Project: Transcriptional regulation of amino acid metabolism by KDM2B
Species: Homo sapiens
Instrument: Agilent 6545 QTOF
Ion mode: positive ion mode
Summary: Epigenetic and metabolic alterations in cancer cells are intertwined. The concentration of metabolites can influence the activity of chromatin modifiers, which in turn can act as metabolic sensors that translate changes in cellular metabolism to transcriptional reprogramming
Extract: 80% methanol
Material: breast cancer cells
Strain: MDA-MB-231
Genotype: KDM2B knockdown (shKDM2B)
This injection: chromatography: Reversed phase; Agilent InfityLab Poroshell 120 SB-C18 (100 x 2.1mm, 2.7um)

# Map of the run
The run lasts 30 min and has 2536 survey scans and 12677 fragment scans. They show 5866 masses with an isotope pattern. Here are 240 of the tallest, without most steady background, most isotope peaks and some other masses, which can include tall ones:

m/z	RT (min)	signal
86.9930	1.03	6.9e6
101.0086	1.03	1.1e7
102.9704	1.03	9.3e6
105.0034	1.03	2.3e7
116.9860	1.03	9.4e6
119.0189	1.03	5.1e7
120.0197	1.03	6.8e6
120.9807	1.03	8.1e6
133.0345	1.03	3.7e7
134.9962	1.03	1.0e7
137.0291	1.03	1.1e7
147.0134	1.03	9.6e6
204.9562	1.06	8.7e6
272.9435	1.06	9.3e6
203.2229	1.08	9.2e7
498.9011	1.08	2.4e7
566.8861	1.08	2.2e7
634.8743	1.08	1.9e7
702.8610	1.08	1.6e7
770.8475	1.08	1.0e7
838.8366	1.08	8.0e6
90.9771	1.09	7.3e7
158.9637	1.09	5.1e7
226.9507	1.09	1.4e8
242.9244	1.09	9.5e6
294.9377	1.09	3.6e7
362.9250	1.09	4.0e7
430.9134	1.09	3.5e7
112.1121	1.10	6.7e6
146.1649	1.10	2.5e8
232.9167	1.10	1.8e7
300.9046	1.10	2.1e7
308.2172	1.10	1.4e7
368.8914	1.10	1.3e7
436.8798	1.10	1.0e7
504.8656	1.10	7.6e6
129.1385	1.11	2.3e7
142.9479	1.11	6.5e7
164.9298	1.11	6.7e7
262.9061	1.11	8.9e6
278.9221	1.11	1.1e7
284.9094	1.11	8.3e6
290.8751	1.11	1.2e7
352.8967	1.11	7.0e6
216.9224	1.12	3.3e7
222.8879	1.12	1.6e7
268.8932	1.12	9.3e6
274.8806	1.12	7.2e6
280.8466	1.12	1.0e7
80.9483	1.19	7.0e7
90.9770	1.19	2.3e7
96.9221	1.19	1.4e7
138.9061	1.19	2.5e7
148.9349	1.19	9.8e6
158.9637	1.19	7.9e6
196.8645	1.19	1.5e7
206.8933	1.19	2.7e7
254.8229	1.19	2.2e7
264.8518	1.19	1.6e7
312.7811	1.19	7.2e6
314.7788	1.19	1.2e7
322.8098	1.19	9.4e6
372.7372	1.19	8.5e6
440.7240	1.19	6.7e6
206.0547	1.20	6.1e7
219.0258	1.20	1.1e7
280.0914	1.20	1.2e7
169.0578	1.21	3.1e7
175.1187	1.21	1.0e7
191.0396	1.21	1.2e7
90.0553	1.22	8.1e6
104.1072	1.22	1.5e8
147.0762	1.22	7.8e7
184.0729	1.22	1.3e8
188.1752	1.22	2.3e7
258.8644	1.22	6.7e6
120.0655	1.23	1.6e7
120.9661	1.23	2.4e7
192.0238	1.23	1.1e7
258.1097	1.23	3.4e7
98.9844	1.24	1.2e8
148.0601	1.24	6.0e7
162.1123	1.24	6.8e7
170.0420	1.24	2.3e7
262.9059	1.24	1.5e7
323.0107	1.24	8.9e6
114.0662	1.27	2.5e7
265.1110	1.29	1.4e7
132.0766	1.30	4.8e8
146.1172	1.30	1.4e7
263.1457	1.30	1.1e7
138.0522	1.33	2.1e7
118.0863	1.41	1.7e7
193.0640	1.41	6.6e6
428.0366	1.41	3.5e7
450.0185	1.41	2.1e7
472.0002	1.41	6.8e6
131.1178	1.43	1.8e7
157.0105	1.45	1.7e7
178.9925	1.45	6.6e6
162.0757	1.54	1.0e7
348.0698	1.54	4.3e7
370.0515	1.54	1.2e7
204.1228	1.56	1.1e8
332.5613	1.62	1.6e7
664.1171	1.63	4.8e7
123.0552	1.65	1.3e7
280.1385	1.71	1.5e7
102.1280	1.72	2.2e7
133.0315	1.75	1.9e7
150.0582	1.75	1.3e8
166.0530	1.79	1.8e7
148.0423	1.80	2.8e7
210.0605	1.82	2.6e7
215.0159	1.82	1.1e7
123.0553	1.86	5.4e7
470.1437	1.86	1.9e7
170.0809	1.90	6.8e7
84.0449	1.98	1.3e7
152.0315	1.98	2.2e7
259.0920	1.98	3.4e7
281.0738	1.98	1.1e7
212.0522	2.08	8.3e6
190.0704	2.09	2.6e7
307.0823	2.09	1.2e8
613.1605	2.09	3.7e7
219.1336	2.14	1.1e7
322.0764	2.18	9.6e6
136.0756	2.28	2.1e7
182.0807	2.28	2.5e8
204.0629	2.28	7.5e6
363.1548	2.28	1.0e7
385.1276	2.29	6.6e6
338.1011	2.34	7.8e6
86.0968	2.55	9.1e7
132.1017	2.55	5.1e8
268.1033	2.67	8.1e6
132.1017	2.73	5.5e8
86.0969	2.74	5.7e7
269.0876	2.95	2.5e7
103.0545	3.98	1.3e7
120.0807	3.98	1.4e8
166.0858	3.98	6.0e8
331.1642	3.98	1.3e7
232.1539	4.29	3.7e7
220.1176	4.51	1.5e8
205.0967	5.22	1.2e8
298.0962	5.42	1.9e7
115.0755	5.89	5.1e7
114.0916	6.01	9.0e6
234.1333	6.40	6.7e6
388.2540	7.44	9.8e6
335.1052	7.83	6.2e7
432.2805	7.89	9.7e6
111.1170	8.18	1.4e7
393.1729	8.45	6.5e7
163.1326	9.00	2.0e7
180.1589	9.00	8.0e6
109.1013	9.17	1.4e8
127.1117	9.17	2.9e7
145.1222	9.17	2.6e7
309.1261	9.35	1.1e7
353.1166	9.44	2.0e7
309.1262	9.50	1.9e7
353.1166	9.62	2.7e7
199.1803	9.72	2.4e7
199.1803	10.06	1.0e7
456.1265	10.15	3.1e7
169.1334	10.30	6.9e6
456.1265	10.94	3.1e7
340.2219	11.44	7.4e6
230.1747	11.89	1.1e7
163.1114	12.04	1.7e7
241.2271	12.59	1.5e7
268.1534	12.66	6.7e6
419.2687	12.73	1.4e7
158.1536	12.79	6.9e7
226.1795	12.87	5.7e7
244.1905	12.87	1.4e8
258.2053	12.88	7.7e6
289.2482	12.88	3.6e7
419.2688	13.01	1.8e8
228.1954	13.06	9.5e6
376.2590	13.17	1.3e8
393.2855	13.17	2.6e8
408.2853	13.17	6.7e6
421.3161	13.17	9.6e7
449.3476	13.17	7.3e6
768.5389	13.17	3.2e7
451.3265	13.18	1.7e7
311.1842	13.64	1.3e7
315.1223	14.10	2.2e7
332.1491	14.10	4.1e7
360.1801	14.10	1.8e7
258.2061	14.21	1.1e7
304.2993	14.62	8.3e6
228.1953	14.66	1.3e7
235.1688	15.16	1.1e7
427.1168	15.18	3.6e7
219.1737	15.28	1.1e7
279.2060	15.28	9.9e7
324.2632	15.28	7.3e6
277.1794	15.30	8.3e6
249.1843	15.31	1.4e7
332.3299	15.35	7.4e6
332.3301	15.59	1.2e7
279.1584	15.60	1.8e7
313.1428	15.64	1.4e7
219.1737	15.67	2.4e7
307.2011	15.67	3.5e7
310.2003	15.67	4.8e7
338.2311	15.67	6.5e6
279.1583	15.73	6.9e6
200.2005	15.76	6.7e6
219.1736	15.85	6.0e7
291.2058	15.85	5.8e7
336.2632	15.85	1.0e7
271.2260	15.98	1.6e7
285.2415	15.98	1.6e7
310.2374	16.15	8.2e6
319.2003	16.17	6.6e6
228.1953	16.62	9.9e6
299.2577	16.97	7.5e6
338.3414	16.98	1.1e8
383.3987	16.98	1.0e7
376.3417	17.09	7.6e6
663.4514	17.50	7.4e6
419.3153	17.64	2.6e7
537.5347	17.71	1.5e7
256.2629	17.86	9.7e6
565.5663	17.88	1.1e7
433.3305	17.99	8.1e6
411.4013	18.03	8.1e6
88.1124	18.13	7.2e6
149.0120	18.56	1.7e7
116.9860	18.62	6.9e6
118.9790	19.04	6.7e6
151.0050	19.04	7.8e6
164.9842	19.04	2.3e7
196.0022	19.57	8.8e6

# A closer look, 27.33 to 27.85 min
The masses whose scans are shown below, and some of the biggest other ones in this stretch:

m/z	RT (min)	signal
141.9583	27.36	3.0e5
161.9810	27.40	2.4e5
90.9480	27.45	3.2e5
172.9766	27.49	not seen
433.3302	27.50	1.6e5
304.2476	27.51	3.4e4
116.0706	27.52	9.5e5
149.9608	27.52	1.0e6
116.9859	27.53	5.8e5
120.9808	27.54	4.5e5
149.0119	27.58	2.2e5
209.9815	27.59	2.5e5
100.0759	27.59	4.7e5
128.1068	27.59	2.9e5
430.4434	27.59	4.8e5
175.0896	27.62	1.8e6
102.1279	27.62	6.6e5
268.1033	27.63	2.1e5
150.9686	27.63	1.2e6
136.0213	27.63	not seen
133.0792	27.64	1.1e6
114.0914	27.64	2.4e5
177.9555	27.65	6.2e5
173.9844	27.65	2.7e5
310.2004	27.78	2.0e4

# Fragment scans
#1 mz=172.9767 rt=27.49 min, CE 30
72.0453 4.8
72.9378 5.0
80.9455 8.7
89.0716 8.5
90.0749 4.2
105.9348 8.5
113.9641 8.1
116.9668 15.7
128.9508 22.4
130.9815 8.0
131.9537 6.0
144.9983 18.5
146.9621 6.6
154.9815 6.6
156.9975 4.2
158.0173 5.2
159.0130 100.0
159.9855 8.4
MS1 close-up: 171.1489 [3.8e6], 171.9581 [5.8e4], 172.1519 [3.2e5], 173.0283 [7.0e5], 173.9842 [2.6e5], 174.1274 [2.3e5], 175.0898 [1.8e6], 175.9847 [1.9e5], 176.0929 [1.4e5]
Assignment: Likely inorganic or metal-containing ion.

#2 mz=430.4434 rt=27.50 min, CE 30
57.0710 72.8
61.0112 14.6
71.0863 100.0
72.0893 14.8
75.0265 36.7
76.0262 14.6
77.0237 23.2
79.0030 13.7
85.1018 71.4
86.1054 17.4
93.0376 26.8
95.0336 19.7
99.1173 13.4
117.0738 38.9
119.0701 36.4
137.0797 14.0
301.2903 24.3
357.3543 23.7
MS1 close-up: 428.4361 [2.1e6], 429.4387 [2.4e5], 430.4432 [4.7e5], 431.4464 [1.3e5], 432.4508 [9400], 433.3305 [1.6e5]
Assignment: Fragments with one fitting formula: 119.0701 C5H11O3+, 99.1173 C7H15+, 85.1018 C6H13+, 77.0237 C2H5O3+, 71.0863 C5H11+. No formula scored well. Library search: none.

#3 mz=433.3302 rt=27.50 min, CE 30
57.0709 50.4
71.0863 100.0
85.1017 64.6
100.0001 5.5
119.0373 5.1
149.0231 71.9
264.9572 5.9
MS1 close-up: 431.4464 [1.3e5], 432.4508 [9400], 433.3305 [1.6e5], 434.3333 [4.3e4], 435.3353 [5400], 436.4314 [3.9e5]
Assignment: C27H45O4+; most likely C27H44O4 as [M+H]+. No structure assigned. Likely class: Benzene and substituted derivatives.
Assigned peaks:
m/z 57.0709 C4H9+
m/z 71.0863 C5H11+
m/z 85.1017 C6H13+
m/z 149.0231 C8H5O3+
Possible structures for C27H44O4 [M+H]+ (probability):
CC(C)CCCCCCCOC(=O)c1ccccc1C(=O)OCCCCCCC(C)C: 14%
2-O-decyl 1-O-nonyl benzene-1,2-dicarboxylate, CCCCCCCCCCOC(=O)c1ccccc1C(=O)OCCCCCCCCC: 9%
something else: 77%

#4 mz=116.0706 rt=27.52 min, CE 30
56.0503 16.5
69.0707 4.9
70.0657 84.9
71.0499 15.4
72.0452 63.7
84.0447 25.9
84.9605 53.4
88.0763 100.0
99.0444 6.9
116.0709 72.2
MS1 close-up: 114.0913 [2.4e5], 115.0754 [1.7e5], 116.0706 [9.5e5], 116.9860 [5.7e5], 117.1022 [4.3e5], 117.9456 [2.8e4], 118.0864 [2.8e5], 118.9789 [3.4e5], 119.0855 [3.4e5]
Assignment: C5H10NO2+; most likely C5H9NO2 as [M+H]+. No structure assigned.
Assigned peaks:
m/z 56.0503 C3H6N+
m/z 70.0657 C4H8N+
m/z 71.0499 C4H7O+
m/z 72.0452 C3H6NO+
m/z 84.0447 C4H6NO+
m/z 88.0763 C4H10NO+
m/z 99.0444 C5H7O2+
m/z 116.0709 precursor

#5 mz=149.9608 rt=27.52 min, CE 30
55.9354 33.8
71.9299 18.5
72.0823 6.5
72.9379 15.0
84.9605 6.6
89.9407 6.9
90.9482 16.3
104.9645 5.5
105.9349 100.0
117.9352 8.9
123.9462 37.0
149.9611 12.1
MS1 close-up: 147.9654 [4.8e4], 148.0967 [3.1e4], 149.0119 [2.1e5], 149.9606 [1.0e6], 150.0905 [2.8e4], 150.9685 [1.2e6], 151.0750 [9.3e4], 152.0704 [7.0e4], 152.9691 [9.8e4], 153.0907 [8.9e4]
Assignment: Likely inorganic or metal-containing ion.

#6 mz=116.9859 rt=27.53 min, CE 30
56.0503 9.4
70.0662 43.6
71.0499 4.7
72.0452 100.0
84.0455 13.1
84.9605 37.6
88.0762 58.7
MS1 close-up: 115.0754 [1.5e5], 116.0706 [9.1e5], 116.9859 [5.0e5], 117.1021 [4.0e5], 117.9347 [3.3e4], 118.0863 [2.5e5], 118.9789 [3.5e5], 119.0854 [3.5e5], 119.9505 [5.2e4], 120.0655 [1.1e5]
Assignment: Precursor loses CH4O to 84.9605. No formula scored well. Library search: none.

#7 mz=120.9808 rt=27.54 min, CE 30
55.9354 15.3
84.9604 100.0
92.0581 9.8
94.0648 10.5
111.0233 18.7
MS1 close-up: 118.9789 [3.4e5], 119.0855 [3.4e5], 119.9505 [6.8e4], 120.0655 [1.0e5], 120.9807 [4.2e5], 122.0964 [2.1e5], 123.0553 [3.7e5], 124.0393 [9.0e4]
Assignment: Likely inorganic or metal-containing ion. A better scan would help confirm this.

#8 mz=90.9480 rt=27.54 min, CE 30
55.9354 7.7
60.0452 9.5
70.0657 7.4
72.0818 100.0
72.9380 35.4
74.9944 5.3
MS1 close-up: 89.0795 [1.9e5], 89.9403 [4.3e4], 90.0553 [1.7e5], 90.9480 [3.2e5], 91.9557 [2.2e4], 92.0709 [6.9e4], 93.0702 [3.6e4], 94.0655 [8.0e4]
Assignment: Precursor loses H2O to 72.9380. No formula scored well. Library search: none.

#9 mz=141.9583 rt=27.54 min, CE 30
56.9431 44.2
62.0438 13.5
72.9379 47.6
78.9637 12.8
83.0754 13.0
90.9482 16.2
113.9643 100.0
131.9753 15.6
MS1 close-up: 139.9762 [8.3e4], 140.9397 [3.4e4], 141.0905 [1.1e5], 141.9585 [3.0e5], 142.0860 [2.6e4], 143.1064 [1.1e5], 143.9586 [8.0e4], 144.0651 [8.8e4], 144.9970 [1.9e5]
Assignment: Likely inorganic or metal-containing ion.

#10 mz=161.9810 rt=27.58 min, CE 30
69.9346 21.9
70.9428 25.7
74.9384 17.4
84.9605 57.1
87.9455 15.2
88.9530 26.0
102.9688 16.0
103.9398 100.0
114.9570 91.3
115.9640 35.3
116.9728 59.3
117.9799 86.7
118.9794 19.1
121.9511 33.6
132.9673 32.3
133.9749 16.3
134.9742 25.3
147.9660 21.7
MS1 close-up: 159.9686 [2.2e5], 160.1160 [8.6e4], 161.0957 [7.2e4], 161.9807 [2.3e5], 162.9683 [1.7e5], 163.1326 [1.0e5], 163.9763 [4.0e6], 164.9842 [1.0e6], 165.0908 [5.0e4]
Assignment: Likely inorganic or metal-containing ion.

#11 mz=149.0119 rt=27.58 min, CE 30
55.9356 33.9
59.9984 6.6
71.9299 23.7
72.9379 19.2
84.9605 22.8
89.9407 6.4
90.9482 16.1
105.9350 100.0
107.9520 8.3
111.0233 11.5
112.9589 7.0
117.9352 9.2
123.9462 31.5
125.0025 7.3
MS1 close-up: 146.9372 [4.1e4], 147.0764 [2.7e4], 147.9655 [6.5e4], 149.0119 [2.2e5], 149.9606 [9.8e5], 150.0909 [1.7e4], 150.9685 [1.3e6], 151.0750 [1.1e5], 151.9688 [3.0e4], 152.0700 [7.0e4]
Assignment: Likely inorganic or metal-containing ion.

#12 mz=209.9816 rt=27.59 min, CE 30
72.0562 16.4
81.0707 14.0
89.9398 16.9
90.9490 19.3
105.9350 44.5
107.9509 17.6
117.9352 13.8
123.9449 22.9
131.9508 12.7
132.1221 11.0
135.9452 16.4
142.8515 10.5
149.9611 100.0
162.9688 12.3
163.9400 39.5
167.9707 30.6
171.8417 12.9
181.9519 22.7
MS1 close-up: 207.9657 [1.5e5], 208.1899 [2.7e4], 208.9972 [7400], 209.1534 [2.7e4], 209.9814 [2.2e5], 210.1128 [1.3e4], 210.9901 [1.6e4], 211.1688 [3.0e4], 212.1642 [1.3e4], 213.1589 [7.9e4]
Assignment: Likely inorganic or metal-containing ion.

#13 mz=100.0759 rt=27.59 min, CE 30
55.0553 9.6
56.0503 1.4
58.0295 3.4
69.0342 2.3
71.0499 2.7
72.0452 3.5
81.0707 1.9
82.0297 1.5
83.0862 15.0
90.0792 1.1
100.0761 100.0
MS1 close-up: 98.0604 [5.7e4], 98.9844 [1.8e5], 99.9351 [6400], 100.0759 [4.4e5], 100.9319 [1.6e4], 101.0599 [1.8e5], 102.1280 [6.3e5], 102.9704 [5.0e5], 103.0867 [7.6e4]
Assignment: Best ion formula, uncertain: C5H10NO+.
Assigned peaks:
m/z 55.0553 C4H7+
m/z 56.0503 C3H6N+
m/z 58.0295 C2H4NO+
m/z 69.0342 C4H5O+
m/z 71.0499 C4H7O+
m/z 72.0452 C3H6NO+
m/z 100.0761 precursor

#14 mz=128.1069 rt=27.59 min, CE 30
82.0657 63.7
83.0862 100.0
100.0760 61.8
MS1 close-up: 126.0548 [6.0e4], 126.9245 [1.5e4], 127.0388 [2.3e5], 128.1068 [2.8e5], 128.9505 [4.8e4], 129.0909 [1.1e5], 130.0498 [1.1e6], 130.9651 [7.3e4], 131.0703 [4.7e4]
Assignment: C7H14NO+; most likely C7H13NO as [M+H]+. No structure assigned.
Assigned peaks:
m/z 82.0657 C5H8N+
m/z 83.0862 C6H11+
m/z 100.0760 C5H10NO+
Possible structures for C7H13NO [M+H]+ (probability):
Cyclohexanecarboxamide, NC(=O)C1CCCCC1: 28%
N-Cyclohexylformamide, O=CNC1CCCCC1: 8%
something else: 64%

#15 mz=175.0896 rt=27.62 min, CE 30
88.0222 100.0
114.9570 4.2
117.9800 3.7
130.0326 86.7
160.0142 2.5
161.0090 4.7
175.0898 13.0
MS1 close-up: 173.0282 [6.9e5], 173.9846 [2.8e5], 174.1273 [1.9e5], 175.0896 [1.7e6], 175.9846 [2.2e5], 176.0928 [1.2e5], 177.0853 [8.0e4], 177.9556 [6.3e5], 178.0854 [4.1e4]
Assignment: C7H15N2OS+; most likely C7H14N2OS as [M+H]+. No structure assigned.
Assigned peaks:
m/z 88.0222 C3H6NS+
m/z 130.0326 C5H8NOS+
m/z 175.0898 precursor
Possible structures for C7H14N2OS [M+H]+ (probability):
N,N-dimethylmorpholine-4-carbothioamide, CN(C)C(=S)N1CCOCC1: 36%
something else: 64%

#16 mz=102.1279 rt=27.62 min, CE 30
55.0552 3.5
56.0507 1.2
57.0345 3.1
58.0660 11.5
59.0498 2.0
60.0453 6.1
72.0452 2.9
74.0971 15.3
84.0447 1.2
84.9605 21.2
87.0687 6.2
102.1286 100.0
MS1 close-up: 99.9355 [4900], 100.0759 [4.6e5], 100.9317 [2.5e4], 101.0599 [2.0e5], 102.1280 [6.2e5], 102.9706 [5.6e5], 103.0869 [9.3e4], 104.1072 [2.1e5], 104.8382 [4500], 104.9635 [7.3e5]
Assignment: Best ion formula, uncertain: C6H16N+.

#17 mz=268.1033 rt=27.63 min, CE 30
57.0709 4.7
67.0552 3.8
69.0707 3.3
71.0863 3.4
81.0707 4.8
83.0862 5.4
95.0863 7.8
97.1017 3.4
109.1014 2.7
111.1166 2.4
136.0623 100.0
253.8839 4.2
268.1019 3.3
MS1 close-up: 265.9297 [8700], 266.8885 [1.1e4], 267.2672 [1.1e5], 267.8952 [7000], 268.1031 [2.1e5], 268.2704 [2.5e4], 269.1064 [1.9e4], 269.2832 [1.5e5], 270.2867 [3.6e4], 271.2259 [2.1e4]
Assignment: [M+H]+ of C10H13N5O4; best candidate, uncertain: Adenosine, Nc1ncnc2c1ncn2C1OC(CO)C(O)C1O. Likely class: Purine nucleosides.
Assigned peaks:
m/z 57.0709 C4H9+
m/z 81.0707 C6H9+
m/z 83.0862 C6H11+
m/z 95.0863 C7H11+
m/z 136.0623 C5H6N5+
m/z 268.1019 precursor
Possible structures for C10H13N5O4 [M+H]+ (probability):
Adenosine, Nc1ncnc2c1ncn2C1OC(CO)C(O)C1O: 54%
something else: 46%

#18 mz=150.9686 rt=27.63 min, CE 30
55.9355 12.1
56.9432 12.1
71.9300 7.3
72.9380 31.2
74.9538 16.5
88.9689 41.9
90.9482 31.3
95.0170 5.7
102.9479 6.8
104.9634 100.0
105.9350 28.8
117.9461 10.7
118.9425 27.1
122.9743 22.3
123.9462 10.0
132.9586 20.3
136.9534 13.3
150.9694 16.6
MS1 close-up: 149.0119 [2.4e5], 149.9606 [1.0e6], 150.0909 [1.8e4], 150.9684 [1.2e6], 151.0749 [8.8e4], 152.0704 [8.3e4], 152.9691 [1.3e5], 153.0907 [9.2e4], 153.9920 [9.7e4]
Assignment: Likely inorganic or metal-containing ion.

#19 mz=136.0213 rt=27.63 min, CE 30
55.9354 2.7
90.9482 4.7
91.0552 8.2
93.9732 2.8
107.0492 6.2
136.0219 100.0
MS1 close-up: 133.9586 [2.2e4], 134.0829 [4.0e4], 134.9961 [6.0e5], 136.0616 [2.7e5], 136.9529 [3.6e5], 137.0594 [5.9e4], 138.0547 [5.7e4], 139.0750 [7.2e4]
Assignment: Best ion formula, uncertain: C7H6NS+.

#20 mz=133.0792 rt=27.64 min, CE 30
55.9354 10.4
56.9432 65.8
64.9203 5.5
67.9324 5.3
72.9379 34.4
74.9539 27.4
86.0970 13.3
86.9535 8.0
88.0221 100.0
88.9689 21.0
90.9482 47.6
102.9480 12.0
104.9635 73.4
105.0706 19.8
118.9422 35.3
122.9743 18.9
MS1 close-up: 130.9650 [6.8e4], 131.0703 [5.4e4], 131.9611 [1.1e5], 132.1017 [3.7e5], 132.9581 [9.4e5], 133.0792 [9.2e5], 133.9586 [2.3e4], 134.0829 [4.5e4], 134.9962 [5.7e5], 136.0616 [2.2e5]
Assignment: Best ion formula, uncertain: C5H13N2S+. Much of the strong signal is not assigned to this ion. The spectrum may be mixed.

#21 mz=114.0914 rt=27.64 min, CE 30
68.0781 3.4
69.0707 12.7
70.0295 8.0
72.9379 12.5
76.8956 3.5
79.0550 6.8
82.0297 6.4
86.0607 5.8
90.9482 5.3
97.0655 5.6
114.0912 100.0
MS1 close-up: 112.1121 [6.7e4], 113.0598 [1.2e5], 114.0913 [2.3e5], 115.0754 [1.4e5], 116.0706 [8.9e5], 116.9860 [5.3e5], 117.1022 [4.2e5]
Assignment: Likely Caprolactam, OC1=NCCCCC1 (C6H11NO, [M+H]+).
Assigned peaks:
m/z 69.0707 C5H9+
m/z 70.0295 C3H4NO+
m/z 79.0550 C6H7+
m/z 86.0607 C4H8NO+
m/z 97.0655 C6H9O+
m/z 114.0912 precursor
Possible structures for C6H11NO [M+H]+ (probability):
Caprolactam, OC1=NCCCCC1: 76%
something else: 24%

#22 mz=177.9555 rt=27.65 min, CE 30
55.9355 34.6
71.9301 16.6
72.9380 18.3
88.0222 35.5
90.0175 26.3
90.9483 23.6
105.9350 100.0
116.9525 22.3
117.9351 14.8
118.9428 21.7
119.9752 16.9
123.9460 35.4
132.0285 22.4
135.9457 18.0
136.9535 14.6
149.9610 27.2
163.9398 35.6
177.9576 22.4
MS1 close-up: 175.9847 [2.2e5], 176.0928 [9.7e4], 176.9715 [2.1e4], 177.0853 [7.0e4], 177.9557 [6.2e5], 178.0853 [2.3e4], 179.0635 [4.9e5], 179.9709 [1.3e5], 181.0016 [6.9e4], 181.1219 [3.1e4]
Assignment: Likely inorganic or metal-containing ion.

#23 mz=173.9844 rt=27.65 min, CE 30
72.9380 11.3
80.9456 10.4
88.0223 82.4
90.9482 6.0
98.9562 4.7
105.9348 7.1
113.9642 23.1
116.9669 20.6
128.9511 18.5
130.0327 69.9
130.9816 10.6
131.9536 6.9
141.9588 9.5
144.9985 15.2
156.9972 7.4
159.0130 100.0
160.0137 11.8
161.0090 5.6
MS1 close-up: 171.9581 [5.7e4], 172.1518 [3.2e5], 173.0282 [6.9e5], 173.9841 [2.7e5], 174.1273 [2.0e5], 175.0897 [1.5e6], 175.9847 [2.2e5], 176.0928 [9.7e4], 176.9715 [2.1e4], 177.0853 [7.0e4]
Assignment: Likely inorganic or metal-containing ion. A better scan would help confirm this.

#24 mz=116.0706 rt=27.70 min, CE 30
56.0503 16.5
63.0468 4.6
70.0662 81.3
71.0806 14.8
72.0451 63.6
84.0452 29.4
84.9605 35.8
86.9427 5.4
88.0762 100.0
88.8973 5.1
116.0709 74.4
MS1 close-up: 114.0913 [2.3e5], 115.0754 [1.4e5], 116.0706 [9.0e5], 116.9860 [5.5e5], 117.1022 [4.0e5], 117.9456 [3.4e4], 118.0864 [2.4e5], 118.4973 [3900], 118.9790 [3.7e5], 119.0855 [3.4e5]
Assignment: C5H10NO2+; most likely C5H9NO2 as [M+H]+. No structure assigned.
Assigned peaks:
m/z 56.0503 C3H6N+
m/z 70.0662 C4H8N+
m/z 72.0451 C3H6NO+
m/z 84.0452 C4H6NO+
m/z 88.0762 C4H10NO+
m/z 116.0709 precursor

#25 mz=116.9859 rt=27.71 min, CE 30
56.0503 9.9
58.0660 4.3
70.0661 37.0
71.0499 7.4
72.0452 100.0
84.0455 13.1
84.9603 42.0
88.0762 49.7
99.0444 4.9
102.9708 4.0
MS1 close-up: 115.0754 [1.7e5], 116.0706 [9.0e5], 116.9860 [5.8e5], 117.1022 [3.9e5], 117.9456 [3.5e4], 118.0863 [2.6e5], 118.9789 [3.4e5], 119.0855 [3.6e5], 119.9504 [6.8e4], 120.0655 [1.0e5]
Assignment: Precursor loses CH4O to 84.9603. No formula scored well. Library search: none.

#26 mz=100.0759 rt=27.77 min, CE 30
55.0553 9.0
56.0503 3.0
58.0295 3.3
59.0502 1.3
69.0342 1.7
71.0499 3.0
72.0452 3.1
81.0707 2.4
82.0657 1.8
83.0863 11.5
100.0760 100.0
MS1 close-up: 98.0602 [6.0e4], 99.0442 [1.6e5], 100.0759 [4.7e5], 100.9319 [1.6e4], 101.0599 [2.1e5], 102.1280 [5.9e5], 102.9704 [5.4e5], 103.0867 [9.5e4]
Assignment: Best ion formula, uncertain: C5H10NO+.
Assigned peaks:
m/z 55.0553 C4H7+
m/z 56.0503 C3H6N+
m/z 58.0295 C2H4NO+
m/z 59.0502 C3H7O+
m/z 69.0342 C4H5O+
m/z 71.0499 C4H7O+
m/z 72.0452 C3H6NO+
m/z 82.0657 C5H8N+
m/z 100.0760 precursor

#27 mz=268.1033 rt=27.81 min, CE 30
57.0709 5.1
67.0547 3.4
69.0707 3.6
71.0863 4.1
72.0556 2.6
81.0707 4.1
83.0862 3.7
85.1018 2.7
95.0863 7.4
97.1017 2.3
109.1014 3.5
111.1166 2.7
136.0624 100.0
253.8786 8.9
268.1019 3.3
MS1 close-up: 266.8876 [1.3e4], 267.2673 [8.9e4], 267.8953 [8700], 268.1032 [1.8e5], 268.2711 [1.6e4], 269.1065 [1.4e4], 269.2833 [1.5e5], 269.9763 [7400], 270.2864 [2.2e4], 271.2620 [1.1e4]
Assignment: [M+H]+ of C10H13N5O4; best candidate, uncertain: Adenosine, Nc1ncnc2c1ncn2C1OC(CO)C(O)C1O. Likely class: Purine nucleosides.
Assigned peaks:
m/z 57.0709 C4H9+
m/z 71.0863 C5H11+
m/z 81.0707 C6H9+
m/z 95.0863 C7H11+
m/z 136.0624 C5H6N5+
m/z 268.1019 precursor
Possible structures for C10H13N5O4 [M+H]+ (probability):
Adenosine, Nc1ncnc2c1ncn2C1OC(CO)C(O)C1O: 54%
something else: 46%

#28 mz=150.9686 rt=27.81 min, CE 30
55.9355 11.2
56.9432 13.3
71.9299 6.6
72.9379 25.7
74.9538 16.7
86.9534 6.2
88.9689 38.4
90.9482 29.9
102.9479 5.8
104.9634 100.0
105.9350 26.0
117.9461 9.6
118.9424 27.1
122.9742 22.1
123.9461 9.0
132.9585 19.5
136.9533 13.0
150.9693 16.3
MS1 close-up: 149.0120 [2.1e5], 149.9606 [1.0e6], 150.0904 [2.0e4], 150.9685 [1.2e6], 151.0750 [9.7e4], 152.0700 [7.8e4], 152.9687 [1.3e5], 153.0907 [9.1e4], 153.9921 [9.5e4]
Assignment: Likely inorganic or metal-containing ion.

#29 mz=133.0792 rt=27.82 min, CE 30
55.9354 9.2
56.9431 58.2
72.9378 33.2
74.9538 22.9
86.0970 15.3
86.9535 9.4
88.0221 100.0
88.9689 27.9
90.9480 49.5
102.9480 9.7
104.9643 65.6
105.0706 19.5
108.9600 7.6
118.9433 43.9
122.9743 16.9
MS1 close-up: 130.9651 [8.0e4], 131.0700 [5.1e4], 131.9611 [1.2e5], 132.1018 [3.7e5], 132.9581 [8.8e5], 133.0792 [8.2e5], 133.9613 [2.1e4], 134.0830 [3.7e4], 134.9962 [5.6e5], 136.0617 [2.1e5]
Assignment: Best ion formula, uncertain: C5H13N2S+. Much of the strong signal is not assigned to this ion. The spectrum may be mixed.

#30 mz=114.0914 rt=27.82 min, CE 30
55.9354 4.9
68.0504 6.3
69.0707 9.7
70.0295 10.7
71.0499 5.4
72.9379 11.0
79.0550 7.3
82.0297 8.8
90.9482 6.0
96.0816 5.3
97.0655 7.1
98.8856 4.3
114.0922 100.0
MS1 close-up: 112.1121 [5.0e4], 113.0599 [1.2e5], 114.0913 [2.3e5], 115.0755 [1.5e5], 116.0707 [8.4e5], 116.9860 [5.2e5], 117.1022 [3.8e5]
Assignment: Ion formula C6H12NO+; adduct and structure open.
Assigned peaks:
m/z 68.0504 C4H6N+
m/z 69.0707 C5H9+
m/z 70.0295 C3H4NO+
m/z 71.0499 C4H7O+
m/z 79.0550 C6H7+
m/z 96.0816 C6H10N+
m/z 97.0655 C6H9O+
m/z 114.0922 precursor

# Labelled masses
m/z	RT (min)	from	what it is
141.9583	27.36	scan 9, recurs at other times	probably an inorganic or metal-containing ion (perhaps background, or a peak's tail)
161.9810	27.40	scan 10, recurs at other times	probably an inorganic or metal-containing ion (perhaps background, or a peak's tail)
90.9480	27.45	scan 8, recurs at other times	unlabelled (perhaps background, or a peak's tail)
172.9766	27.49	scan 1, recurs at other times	probably an inorganic or metal-containing ion (not in the survey scan, so doubtful) (perhaps background, or a peak's tail)
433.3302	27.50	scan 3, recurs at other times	probably C27H44O4 [M+H]+ (perhaps background, or a peak's tail)
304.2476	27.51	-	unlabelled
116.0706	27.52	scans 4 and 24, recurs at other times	probably C5H9NO2 [M+H]+ (perhaps background, or a peak's tail)
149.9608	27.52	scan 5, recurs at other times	probably an inorganic or metal-containing ion (perhaps background, or a peak's tail)
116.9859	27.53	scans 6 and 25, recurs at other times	unlabelled (perhaps background, or a peak's tail)
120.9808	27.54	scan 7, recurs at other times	probably an inorganic or metal-containing ion (perhaps background, or a peak's tail)
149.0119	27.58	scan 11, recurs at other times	probably an inorganic or metal-containing ion (perhaps background, or a peak's tail)
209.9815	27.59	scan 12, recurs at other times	probably an inorganic or metal-containing ion (perhaps background, or a peak's tail)
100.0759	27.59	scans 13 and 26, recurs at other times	tentatively C5H10NO+ (perhaps background, or a peak's tail)
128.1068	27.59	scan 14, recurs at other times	probably C7H13NO [M+H]+ (perhaps background, or a peak's tail)
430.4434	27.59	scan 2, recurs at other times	unlabelled (perhaps background, or a peak's tail)
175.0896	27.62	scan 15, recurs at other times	probably C7H14N2OS [M+H]+ (perhaps background, or a peak's tail)
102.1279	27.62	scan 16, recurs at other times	tentatively C6H16N+ (perhaps background, or a peak's tail)
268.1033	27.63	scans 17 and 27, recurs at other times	tentatively Adenosine, C10H13N5O4 [M+H]+ (perhaps background, or a peak's tail)
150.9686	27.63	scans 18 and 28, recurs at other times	probably an inorganic or metal-containing ion (perhaps background, or a peak's tail)
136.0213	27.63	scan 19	tentatively C7H6NS+ (not in the survey scan, so doubtful)
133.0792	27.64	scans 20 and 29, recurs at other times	tentatively C5H13N2S+ (the spectrum may be mixed) (perhaps background, or a peak's tail)
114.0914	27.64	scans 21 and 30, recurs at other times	likely Caprolactam, C6H11NO [M+H]+, usually a lab contaminant (perhaps background, or a peak's tail)
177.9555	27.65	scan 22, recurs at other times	probably an inorganic or metal-containing ion (perhaps background, or a peak's tail)
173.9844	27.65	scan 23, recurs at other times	probably an inorganic or metal-containing ion (perhaps background, or a peak's tail)
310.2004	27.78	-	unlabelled